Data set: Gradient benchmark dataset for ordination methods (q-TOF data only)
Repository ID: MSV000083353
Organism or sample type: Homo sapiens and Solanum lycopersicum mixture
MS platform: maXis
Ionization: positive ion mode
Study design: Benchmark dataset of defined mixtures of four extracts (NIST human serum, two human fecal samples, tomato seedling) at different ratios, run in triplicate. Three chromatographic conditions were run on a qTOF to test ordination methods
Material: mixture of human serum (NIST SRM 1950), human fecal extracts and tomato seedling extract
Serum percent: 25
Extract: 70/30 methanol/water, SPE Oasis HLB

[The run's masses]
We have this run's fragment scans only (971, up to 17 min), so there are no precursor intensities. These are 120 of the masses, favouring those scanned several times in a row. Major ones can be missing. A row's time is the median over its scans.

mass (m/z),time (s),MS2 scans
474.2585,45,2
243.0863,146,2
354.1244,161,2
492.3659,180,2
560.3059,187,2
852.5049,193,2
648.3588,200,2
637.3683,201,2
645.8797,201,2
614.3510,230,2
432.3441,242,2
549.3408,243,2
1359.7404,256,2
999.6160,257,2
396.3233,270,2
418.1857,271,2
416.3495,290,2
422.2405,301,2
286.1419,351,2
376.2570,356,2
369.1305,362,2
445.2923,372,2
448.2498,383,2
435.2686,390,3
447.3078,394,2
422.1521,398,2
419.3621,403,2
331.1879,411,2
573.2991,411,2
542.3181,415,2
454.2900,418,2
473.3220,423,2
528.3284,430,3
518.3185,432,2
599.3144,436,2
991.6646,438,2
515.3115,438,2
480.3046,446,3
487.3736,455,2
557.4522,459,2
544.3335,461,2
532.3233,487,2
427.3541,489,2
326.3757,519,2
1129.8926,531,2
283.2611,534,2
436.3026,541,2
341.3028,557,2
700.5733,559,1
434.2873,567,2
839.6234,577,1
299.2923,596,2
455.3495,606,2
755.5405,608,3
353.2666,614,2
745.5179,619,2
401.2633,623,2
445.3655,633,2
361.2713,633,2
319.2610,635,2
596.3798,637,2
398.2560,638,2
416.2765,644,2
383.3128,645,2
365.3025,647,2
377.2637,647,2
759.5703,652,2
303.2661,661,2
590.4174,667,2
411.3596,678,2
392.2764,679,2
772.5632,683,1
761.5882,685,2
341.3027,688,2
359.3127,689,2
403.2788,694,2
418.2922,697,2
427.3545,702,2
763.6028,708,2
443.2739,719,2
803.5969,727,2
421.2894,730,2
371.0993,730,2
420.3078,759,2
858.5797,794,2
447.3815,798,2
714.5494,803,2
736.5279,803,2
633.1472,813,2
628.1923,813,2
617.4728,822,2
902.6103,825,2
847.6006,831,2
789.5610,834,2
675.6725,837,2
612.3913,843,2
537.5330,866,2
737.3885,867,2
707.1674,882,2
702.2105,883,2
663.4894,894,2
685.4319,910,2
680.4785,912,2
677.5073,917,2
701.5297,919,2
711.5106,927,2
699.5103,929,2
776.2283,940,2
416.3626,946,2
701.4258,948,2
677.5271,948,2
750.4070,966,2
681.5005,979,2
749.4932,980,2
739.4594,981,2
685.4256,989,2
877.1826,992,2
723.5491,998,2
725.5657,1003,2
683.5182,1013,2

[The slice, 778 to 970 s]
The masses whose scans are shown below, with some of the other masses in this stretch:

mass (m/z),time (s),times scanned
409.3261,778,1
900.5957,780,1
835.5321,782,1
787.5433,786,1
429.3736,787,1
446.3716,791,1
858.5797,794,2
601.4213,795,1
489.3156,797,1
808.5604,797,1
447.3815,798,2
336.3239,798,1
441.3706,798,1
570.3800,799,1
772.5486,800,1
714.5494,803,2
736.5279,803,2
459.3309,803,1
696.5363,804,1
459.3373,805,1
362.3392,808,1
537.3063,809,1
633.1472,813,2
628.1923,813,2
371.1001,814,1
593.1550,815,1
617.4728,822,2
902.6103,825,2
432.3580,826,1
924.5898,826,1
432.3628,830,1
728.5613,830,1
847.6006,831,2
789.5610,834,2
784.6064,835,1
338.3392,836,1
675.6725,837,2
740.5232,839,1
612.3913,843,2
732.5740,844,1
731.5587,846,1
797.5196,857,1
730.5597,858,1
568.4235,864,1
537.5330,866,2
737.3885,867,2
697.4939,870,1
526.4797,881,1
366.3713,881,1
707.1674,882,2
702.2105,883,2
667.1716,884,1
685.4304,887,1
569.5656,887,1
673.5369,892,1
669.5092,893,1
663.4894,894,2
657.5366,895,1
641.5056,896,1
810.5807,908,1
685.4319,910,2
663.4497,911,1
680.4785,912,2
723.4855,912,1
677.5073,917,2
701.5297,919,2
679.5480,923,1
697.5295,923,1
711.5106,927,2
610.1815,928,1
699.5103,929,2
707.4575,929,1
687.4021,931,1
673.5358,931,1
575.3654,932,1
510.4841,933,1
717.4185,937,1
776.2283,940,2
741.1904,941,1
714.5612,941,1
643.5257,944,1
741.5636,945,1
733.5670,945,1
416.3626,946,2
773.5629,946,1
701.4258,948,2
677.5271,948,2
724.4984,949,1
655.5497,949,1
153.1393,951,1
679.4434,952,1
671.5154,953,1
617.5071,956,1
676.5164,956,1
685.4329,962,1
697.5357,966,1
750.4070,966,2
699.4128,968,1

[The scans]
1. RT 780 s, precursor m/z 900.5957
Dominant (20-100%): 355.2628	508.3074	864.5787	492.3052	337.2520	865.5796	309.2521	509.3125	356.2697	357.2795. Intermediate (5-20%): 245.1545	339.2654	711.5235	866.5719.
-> Precursor loses 2 H2O to 864.5787. No formula scored well. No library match.

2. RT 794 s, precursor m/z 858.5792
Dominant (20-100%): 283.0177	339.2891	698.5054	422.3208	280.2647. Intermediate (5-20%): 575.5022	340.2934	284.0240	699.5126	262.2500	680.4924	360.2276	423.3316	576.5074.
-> Best ion formula, uncertain: C46H85NO11P+. A better scan would help confirm this.

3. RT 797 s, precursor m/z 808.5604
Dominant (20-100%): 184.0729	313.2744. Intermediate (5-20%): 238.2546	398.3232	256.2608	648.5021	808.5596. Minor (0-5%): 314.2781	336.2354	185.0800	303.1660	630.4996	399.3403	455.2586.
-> Best ion formula, uncertain: C42H83NO11P+. A better scan would help confirm this. Confidence 0.73.
Assigned peaks: m/z 808.5596 precursor | m/z 313.2744 C19H37O3+ | m/z 185.0800 C9H13O4+ | m/z 184.0729 C5H15NO4P+
Possible structures for C42H82NO11P [M+H]+ (probability): CCCCCCCCCCCCCCCC(=O)OCC(COP(=O)([O-])OCC[N+](C)(C)C)OC(=O)CCCCCCCC1OOC(CCCCCCCC)O1, p=0.25 | something else, p=0.75

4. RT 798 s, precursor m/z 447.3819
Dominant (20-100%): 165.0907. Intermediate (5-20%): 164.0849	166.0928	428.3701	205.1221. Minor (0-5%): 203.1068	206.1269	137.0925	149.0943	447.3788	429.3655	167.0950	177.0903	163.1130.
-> Ranked ion formulas (unconfirmed): C29H51O3+ 0.39. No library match.

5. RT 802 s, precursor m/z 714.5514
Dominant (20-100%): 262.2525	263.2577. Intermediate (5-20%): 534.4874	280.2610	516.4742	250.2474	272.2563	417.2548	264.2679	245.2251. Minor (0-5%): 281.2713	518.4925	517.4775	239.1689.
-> Likely formula C40H75NO9 ([M+H]+, ion C40H76NO9+). Confidence 0.96. Likely class: Sphingolipids.
Assigned peaks: m/z 534.4874 C34H64NO3+ (loss of C6H12O6) | m/z 516.4742 C34H62NO2+ (loss of C6H14O7) | m/z 272.2563 C16H34NO2+ | m/z 264.2679 C18H34N+ | m/z 262.2525 C18H32N+ | m/z 245.2251 C18H29+

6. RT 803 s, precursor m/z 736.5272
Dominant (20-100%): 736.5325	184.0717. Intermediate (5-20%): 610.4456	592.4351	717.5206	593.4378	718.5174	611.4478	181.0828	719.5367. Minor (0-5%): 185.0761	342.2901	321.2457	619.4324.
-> Level 3: PC O-34:6 | C42H74NO7P | [M+H]+.
Assigned peaks: m/z 736.5325 precursor | m/z 718.5174 C42H73NO6P+ (loss of H2O) | m/z 619.4324 C36H62NO5P+• | m/z 592.4351 C31H63NO7P+ (loss of C11H12) | m/z 321.2457 C23H31N+•

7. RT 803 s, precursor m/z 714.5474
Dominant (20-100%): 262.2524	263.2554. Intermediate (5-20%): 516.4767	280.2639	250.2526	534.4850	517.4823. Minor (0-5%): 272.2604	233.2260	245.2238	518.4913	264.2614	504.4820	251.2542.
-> Likely formula C40H75NO9 ([M+H]+, ion C40H76NO9+). Confidence 0.99. Likely class: Sphingolipids.
Assigned peaks: m/z 534.4850 C34H64NO3+ (loss of C6H12O6) | m/z 516.4767 C34H62NO2+ (loss of C6H14O7) | m/z 280.2639 C18H34NO+ | m/z 262.2524 C18H32N+ | m/z 250.2526 C17H32N+ | m/z 233.2260 C17H29+

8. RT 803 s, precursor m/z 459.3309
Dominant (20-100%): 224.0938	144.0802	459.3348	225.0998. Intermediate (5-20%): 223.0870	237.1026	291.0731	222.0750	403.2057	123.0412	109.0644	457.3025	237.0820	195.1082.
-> By mass alone: 144.0802 C10H10N+, 109.0644 C7H9O+. No formula scored well. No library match.

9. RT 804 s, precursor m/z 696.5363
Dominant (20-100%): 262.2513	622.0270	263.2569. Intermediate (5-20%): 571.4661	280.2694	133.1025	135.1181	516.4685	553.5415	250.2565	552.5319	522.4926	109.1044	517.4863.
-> The ion is C40H74NO8+.

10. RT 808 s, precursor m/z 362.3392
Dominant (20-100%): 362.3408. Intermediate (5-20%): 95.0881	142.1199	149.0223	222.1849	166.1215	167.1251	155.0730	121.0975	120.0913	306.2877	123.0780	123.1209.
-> Likely formula C24H43NO ([M+H]+, ion C24H44NO+).

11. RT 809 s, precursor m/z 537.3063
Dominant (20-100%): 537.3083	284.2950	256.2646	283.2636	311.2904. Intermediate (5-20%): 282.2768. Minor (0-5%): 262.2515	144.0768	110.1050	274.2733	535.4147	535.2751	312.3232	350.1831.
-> Best ion formula, uncertain: C31H47NaO4P+. Another ion of the same compound would help confirm this.

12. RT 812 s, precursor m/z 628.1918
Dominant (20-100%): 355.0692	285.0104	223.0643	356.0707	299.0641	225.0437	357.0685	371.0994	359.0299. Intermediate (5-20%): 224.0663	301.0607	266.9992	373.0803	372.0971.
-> Reads as siloxane background ion. Confidence 0.95.

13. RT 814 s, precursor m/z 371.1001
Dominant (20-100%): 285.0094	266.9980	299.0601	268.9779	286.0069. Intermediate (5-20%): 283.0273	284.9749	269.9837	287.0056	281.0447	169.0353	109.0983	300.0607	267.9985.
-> Reads as siloxane background ion. Confidence 0.95.

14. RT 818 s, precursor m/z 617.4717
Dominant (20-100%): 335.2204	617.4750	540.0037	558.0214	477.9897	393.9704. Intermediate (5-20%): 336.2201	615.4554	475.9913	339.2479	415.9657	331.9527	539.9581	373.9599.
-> Best ion formula, uncertain: C36H66NaO6+. A better scan would help confirm this. Some main peaks are unassigned, so the spectrum may be mixed.

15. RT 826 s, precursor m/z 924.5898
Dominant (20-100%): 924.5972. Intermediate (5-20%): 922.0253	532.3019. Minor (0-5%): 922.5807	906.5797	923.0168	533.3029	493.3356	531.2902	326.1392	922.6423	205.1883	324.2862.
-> Best ion formula, uncertain: C50H87NO12P+. A better scan would help confirm this.

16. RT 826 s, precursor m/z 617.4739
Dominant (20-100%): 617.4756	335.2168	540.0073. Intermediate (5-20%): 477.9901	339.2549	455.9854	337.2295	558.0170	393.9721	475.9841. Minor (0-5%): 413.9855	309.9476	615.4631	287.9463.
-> Best ion formula, uncertain: C36H66NaO6+. A better scan would help confirm this.

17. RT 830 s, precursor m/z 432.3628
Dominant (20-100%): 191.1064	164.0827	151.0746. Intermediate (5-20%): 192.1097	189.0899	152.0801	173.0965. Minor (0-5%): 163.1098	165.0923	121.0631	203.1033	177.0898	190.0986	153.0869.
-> No formula scored well. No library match.

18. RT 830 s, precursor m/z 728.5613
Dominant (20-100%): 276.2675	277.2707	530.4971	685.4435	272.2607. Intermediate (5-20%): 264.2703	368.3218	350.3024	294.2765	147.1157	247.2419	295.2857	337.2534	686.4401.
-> Likely the lipid HexCer 35:2;O3 (C41H77NO9, [M+H]+).

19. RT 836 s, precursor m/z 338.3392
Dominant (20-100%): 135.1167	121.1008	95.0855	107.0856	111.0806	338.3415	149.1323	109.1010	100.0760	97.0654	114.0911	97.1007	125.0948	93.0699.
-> Likely formula C22H43NO ([M+H]+, ion C22H44NO+). Confidence 0.98. Likely class: Fatty Acyls.
Assigned peaks: m/z 338.3415 precursor | m/z 149.1323 C11H17+ | m/z 135.1167 C10H15+ | m/z 125.0948 C8H13O+ | m/z 121.1008 C9H13+ | m/z 114.0911 C6H12NO+ | m/z 111.0806 C7H11O+ | m/z 109.1010 C8H13+ | m/z 107.0856 C8H11+ | m/z 100.0760 C5H10NO+ | m/z 97.1007 C7H13+ | m/z 97.0654 C6H9O+ | m/z 95.0855 C7H11+ | m/z 93.0699 C7H9+

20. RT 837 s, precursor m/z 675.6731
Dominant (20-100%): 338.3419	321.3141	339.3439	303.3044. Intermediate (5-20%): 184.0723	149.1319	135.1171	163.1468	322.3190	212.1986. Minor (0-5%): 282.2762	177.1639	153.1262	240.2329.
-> Elutes with scan 19, and the two masses fit one molecule, C22H43NO, as [M+H]+ there and [2M+H]+ here. The ion is then C44H87N2O2+.
Assigned peaks: m/z 338.3419 C22H44NO+ | m/z 321.3141 C22H41O+ | m/z 303.3044 C22H39+ | m/z 177.1639 C13H21+ | m/z 163.1468 C12H19+ | m/z 153.1262 C10H17O+ | m/z 149.1319 C11H17+ | m/z 135.1171 C10H15+

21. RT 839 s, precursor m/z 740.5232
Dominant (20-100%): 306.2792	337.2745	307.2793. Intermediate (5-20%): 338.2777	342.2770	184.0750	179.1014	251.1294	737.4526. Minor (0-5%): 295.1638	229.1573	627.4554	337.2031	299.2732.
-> [M+H]+ of C41H74NO8P; probably LNAPE 18:2/N-18:2, CCCCCC=CCC=CCCCCCCCC(=O)NCCOP(=O)(O)OCC(O)COC(=O)CCCCCCCC=CCC=CCCCCC or a near isomer. Confidence 0.71. Likely class: Glycerophospholipids.
Assigned peaks: m/z 342.2770 C23H36NO+ | m/z 337.2745 C21H37O3+ | m/z 306.2792 C20H36NO+ | m/z 299.2732 C22H35+ | m/z 229.1573 C16H21O+ | m/z 184.0750 C12H10NO+

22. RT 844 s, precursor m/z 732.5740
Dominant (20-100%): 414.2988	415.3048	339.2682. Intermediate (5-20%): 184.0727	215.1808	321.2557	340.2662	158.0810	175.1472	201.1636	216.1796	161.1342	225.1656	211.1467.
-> Likely formula C44H77NO7 ([M+H]+, ion C44H78NO7+). Confidence 0.84.
Assigned peaks: m/z 414.2988 C26H40NO3+ | m/z 339.2682 C24H35O+ | m/z 321.2557 C24H33+ | m/z 211.1467 C16H19+ | m/z 201.1636 C15H21+ | m/z 175.1472 C13H19+ | m/z 158.0810 C7H12NO3+
Possible structures for C44H77NO7 [M+H]+ (probability): CCCCCCC(O)CCCCCCCCCCC(=O)OC1CCC2(C)C(CCC3C2CC(O)C2(C)C(C(C)CCC(=O)NCC(=O)O)CCC32)C1 (in silico), p=0.16 | something else, p=0.84

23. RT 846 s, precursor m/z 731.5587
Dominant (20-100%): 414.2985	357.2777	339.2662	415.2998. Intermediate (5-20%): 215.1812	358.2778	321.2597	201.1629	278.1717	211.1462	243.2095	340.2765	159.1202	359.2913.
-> Best ion formula, uncertain: C44H76NO7+. The selected precursor is its M+1 isotope peak. Confidence 0.53.

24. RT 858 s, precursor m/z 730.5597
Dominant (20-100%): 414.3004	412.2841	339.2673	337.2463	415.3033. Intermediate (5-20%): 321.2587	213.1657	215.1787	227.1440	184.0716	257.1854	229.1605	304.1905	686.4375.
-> Likely formula C44H75NO7 ([M+H]+, ion C44H76NO7+). A better scan would help confirm this. Confidence 0.79.
Assigned peaks: m/z 414.3004 C26H40NO3+ | m/z 412.2841 C26H38NO3+ | m/z 339.2673 C24H35O+ | m/z 304.1905 C18H26NO3+ | m/z 215.1787 C16H23+
Possible structures for C44H75NO7 [M+H]+ (probability): CCCCCCC(O)CC=CCCCCCCCC(=O)OC1CCC2(C)C(CCC3C2CC(O)C2(C)C(C(C)CCC(=O)NCC(=O)O)CCC32)C1 (in silico), p=0.16 | something else, p=0.84

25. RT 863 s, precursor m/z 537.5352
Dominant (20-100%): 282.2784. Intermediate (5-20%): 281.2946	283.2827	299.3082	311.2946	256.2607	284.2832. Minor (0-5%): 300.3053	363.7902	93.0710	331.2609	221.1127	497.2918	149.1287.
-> Tentatively N-[2-(hexadecanoylamino)ethyl]hexadecanamide, CCCCCCCCCCCCCCCC(=O)NCCNC(=O)CCCCCCCCCCCCCCC or a related isomer (C34H68N2O2, [M+H]+). Confidence 0.52. Likely class: Fatty Acyls.
Assigned peaks: m/z 311.2946 C20H39O2+ | m/z 282.2784 C18H36NO+ | m/z 281.2946 C18H37N2+
Possible structures for C34H68N2O2 [M+H]+ (probability): N-[2-(hexadecanoylamino)ethyl]hexadecanamide, CCCCCCCCCCCCCCCC(=O)NCCNC(=O)CCCCCCCCCCCCCCC, p=0.41 | something else, p=0.59

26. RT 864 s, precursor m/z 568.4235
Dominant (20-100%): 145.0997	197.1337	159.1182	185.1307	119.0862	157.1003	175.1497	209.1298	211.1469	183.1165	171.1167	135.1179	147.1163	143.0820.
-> By mass alone: 171.1167 C13H15+, 157.1003 C12H13+, 147.1163 C11H15+. No formula scored well. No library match.

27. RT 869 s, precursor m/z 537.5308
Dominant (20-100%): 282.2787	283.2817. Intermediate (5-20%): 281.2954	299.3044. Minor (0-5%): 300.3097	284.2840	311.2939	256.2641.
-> Tentatively N-[2-(hexadecanoylamino)ethyl]hexadecanamide, CCCCCCCCCCCCCCCC(=O)NCCNC(=O)CCCCCCCCCCCCCCC or a related isomer (C34H68N2O2, [M+H]+). Confidence 0.51. Likely class: Fatty Acyls.
Assigned peaks: m/z 299.3044 C18H39N2O+ | m/z 282.2787 C18H36NO+ | m/z 281.2954 C18H37N2+
Possible structures for C34H68N2O2 [M+H]+ (probability): N-[2-(hexadecanoylamino)ethyl]hexadecanamide, CCCCCCCCCCCCCCCC(=O)NCCNC(=O)CCCCCCCCCCCCCCC, p=0.40 | something else, p=0.60

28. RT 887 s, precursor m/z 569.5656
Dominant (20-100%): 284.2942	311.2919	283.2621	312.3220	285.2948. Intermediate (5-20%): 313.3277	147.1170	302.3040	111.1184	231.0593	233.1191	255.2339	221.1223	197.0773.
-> Best ion formula, uncertain: C36H74NO3+. The selected precursor is its M+1 isotope peak. Confidence 0.79.

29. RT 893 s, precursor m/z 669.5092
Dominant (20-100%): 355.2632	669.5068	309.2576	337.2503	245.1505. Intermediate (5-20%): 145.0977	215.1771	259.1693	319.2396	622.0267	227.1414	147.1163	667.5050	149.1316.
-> By mass alone: 149.1316 C11H17+, 147.1163 C11H15+. No formula scored well. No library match.

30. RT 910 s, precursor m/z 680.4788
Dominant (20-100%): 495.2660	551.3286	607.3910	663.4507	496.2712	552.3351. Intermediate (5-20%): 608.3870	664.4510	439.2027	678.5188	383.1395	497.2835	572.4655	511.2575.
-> Likely Tris(2,4-di-tert-butylphenyl)phosphate, CC(C)(C)c1ccc(OP(=O)(Oc2ccc(C(C)(C)C)cc2C(C)(C)C)Oc2ccc(C(C)(C)C)cc2C(C)(C)C)c(C(C)(C)C)c1 (C42H63O4P, [M+NH4]+). Confidence 0.78. Likely class: Organic phosphoric acids and derivatives.
Assigned peaks: m/z 663.4507 C42H64O4P+ (loss of NH3) | m/z 608.3870 C37H55NO4P+ (loss of C5H12) | m/z 607.3910 C38H56O4P+ (loss of C4H11N) | m/z 552.3351 C34H49O4P+• | m/z 551.3286 C34H48O4P+ (loss of C8H19N) | m/z 495.2660 C30H40O4P+ (loss of C12H27N) | m/z 439.2027 C26H32O4P+ | m/z 383.1395 C22H24O4P+
Possible structures for C42H63O4P [M+NH4]+ (probability): Tris(2,4-di-tert-butylphenyl)phosphate, CC(C)(C)c1ccc(OP(=O)(Oc2ccc(C(C)(C)C)cc2C(C)(C)C)Oc2ccc(C(C)(C)C)cc2C(C)(C)C)c(C(C)(C)C)c1, p=0.78 | something else, p=0.22

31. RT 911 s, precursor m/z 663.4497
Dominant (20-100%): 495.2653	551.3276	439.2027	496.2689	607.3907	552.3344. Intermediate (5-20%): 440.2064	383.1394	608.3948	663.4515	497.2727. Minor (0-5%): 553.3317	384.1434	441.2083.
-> Elutes with scan 30, and the two masses fit one molecule, C42H63O4P, as [M+NH4]+ there and [M+H]+ here. Tris(2,4-di-tert-butylphenyl)phosphate, C42H63O4P, [M+H]+, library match (level 2). SMILES CC(C)(C)c1ccc(OP(=O)(Oc2ccc(C(C)(C)C)cc2C(C)(C)C)Oc2ccc(C(C)(C)C)cc2C(C)(C)C)c(C(C)(C)C)c1. Belongs to Organic acids and derivatives / Organic phosphoric acids and derivatives.
Assigned peaks: m/z 663.4515 precursor | m/z 607.3907 C38H56O4P+ (loss of C4H8) | m/z 552.3344 C34H49O4P+• | m/z 551.3276 C34H48O4P+ (loss of C8H16) | m/z 495.2653 C30H40O4P+ (loss of C12H24) | m/z 439.2027 C26H32O4P+ | m/z 383.1394 C22H24O4P+

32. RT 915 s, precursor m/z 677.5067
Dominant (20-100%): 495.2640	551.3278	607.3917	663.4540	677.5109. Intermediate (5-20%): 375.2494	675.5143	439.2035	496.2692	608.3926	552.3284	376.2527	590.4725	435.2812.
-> Best ion formula, uncertain: C37H70N2NaO7+. Another ion of the same compound would help confirm this. Some main peaks are unassigned, so the spectrum may be mixed.

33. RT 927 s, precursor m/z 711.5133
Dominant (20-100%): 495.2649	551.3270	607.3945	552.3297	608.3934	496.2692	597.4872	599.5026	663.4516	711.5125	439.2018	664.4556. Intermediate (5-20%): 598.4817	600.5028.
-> No formula scored well. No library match.

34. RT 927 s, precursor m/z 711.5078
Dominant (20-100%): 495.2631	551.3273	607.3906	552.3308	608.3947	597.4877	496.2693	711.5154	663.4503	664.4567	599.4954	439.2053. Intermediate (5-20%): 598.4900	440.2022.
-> No formula scored well. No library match.

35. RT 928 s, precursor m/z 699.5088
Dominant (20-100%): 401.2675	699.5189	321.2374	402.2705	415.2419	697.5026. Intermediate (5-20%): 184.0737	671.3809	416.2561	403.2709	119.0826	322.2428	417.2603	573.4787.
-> Best ion formula, uncertain: C41H72NaO7+. A better scan would help confirm this.

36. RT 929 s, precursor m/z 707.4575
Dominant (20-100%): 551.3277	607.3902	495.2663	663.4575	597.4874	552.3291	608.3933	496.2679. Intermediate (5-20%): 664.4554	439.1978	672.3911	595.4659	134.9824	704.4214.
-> Best ion formula, uncertain: C38H69NaO8P+. A better scan would help confirm this. Some main peaks are unassigned, so the spectrum may be mixed.

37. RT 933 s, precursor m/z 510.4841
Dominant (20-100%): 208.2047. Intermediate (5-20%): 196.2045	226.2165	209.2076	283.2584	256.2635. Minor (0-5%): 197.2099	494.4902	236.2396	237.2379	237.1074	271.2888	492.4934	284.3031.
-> Tentatively the lipid Cer 32:1;O2 (C32H63NO3, [M+H]+). A better scan would help confirm this. Confidence 0.56.
Assigned peaks: m/z 256.2635 C16H34NO+ | m/z 226.2165 C14H28NO+ | m/z 208.2047 C14H26N+ | m/z 196.2045 C13H26N+

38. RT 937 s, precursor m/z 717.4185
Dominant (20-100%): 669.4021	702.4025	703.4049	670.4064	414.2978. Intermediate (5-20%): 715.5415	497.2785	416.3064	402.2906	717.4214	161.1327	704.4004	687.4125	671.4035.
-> By mass alone: 161.1327 C12H17+. No formula scored well. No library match.

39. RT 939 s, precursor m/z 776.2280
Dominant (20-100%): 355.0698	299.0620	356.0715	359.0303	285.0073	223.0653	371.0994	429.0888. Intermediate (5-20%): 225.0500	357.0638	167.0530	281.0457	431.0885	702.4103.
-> Reads as siloxane background ion. Confidence 0.95.

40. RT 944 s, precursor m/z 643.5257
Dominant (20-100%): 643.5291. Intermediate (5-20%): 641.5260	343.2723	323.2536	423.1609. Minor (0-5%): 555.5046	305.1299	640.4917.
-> Best ion formula, uncertain: C41H71O5+. A better scan would help confirm this.

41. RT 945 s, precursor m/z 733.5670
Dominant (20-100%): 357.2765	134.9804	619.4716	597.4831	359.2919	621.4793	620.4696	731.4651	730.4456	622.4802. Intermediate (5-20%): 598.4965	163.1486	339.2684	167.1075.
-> Best ion formula, uncertain: C48H77O5+.

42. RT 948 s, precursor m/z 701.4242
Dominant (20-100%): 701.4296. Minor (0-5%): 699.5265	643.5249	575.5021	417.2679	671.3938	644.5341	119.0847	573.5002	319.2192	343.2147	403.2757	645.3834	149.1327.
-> By mass alone: 149.1327 C11H17+, 119.0847 C9H11+. No formula scored well. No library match.

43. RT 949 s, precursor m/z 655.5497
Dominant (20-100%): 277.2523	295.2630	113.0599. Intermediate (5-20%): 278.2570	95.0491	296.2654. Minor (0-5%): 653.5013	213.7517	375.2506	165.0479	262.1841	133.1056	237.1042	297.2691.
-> By mass alone: 113.0599 C6H9O2+, 95.0491 C6H7O+. No formula scored well. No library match.

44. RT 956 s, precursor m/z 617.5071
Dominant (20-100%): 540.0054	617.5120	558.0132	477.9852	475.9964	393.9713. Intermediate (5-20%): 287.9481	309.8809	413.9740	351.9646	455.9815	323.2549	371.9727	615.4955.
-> Reads as inorganic or metal-containing ion. Confidence 0.65.

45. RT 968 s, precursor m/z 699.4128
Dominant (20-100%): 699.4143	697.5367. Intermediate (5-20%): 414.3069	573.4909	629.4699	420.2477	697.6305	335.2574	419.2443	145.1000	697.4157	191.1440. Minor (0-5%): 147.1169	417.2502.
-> By mass alone: 147.1169 C11H15+, 145.1000 C11H13+. No formula scored well. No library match.

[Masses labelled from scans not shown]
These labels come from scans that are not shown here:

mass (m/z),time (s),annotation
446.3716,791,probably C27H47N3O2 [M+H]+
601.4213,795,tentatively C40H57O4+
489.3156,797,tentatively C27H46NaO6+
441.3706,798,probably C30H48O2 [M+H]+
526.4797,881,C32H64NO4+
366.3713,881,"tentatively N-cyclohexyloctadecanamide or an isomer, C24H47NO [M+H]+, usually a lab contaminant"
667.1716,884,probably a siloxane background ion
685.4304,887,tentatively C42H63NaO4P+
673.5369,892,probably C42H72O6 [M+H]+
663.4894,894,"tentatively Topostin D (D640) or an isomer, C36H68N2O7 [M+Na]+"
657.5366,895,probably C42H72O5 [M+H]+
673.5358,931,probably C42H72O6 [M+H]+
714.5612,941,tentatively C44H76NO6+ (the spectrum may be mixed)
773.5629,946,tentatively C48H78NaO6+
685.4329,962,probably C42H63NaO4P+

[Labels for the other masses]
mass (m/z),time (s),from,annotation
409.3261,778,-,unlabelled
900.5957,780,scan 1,unlabelled
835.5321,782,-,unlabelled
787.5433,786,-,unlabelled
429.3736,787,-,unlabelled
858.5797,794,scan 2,tentatively C46H85NO11P+
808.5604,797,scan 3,tentatively C42H83NO11P+
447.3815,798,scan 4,unlabelled
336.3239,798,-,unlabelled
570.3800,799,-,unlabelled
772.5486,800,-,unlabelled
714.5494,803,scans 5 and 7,probably C40H75NO9 [M+H]+
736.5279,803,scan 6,"PC O-34:6, C42H74NO7P [M+H]+"
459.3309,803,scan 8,unlabelled
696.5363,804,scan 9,probably C40H74NO8+
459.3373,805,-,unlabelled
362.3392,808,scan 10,probably C24H43NO [M+H]+
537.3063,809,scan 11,tentatively C31H47NaO4P+
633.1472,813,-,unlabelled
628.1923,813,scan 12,probably a siloxane background ion
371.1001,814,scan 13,probably a siloxane background ion
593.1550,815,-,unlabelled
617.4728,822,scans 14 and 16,tentatively C36H66NaO6+ (the spectrum may be mixed)
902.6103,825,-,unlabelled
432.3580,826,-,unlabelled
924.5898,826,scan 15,tentatively C50H87NO12P+
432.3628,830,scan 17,unlabelled
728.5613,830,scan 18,"likely HexCer 35:2;O3, C41H77NO9 [M+H]+"
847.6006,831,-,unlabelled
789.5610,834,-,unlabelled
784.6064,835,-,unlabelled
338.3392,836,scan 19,probably C22H43NO [M+H]+
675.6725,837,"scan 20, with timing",probably [2M+H]+ of the molecule that gives 338.3392 (C22H43NO)
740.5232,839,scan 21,"likely LNAPE 18:2/N-18:2 or an isomer, C41H74NO8P [M+H]+"
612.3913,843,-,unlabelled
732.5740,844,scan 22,probably C44H77NO7 [M+H]+
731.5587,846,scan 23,perhaps an isotope peak of C44H76NO7+
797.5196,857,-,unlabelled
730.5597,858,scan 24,probably C44H75NO7 [M+H]+
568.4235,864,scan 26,unlabelled
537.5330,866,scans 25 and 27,"tentatively N-[2-(hexadecanoylamino)ethyl]hexadecanamide or an isomer, C34H68N2O2 [M+H]+, usually a lab contaminant"
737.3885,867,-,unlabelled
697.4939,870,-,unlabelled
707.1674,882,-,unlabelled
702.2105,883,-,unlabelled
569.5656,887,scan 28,perhaps an isotope peak of C36H74NO3+
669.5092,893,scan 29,unlabelled
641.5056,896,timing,probably [M+H]+ of the molecule that gives 663.4894 (tentatively Topostin D (D640) or an isomer)
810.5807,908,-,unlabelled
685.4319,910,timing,"probably [M+Na]+ of the molecule that gives 663.4497 (putatively Tris(2,4-di-tert-butylphenyl)phosphate), usually a lab contaminant"
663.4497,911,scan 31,"putatively Tris(2,4-di-tert-butylphenyl)phosphate, C42H63O4P [M+H]+, usually a lab contaminant"
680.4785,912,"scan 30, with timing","probably [M+NH4]+ of the molecule that gives 663.4497 (putatively Tris(2,4-di-tert-butylphenyl)phosphate), usually a lab contaminant"
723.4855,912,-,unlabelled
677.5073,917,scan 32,tentatively C37H70N2NaO7+ (the spectrum may be mixed)
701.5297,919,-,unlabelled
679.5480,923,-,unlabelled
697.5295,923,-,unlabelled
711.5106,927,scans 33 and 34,unlabelled
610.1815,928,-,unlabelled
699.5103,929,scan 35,tentatively C41H72NaO7+
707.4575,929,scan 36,tentatively C38H69NaO8P+ (the spectrum may be mixed)
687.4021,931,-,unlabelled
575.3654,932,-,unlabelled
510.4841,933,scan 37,"tentatively Cer 32:1;O2, C32H63NO3 [M+H]+"
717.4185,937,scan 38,unlabelled
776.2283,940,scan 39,probably a siloxane background ion
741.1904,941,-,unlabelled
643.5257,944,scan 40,tentatively C41H71O5+
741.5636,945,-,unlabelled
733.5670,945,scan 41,tentatively C48H77O5+
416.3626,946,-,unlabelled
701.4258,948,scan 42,unlabelled
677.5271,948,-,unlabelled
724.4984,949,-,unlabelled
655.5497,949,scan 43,unlabelled
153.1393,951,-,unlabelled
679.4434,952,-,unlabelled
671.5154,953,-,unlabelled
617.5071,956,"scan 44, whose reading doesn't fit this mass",unlabelled
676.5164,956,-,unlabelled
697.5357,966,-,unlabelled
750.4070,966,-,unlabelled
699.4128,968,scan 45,unlabelled

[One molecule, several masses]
- At 836 s, 2 masses probably come from one molecule, C22H43NO: 338.3392 [M+H]+ and 675.6725 [2M+H]+.
- At 894 s, 2 masses probably come from one molecule, tentatively Topostin D (D640) or an isomer (C36H68N2O7): 663.4894 [M+Na]+ and 641.5056 [M+H]+.
- At 911 s, 3 masses probably come from one molecule, putatively Tris(2,4-di-tert-butylphenyl)phosphate (C42H63O4P), usually a lab contaminant: 663.4497 [M+H]+, 685.4319 [M+Na]+ and 680.4785 [M+NH4]+.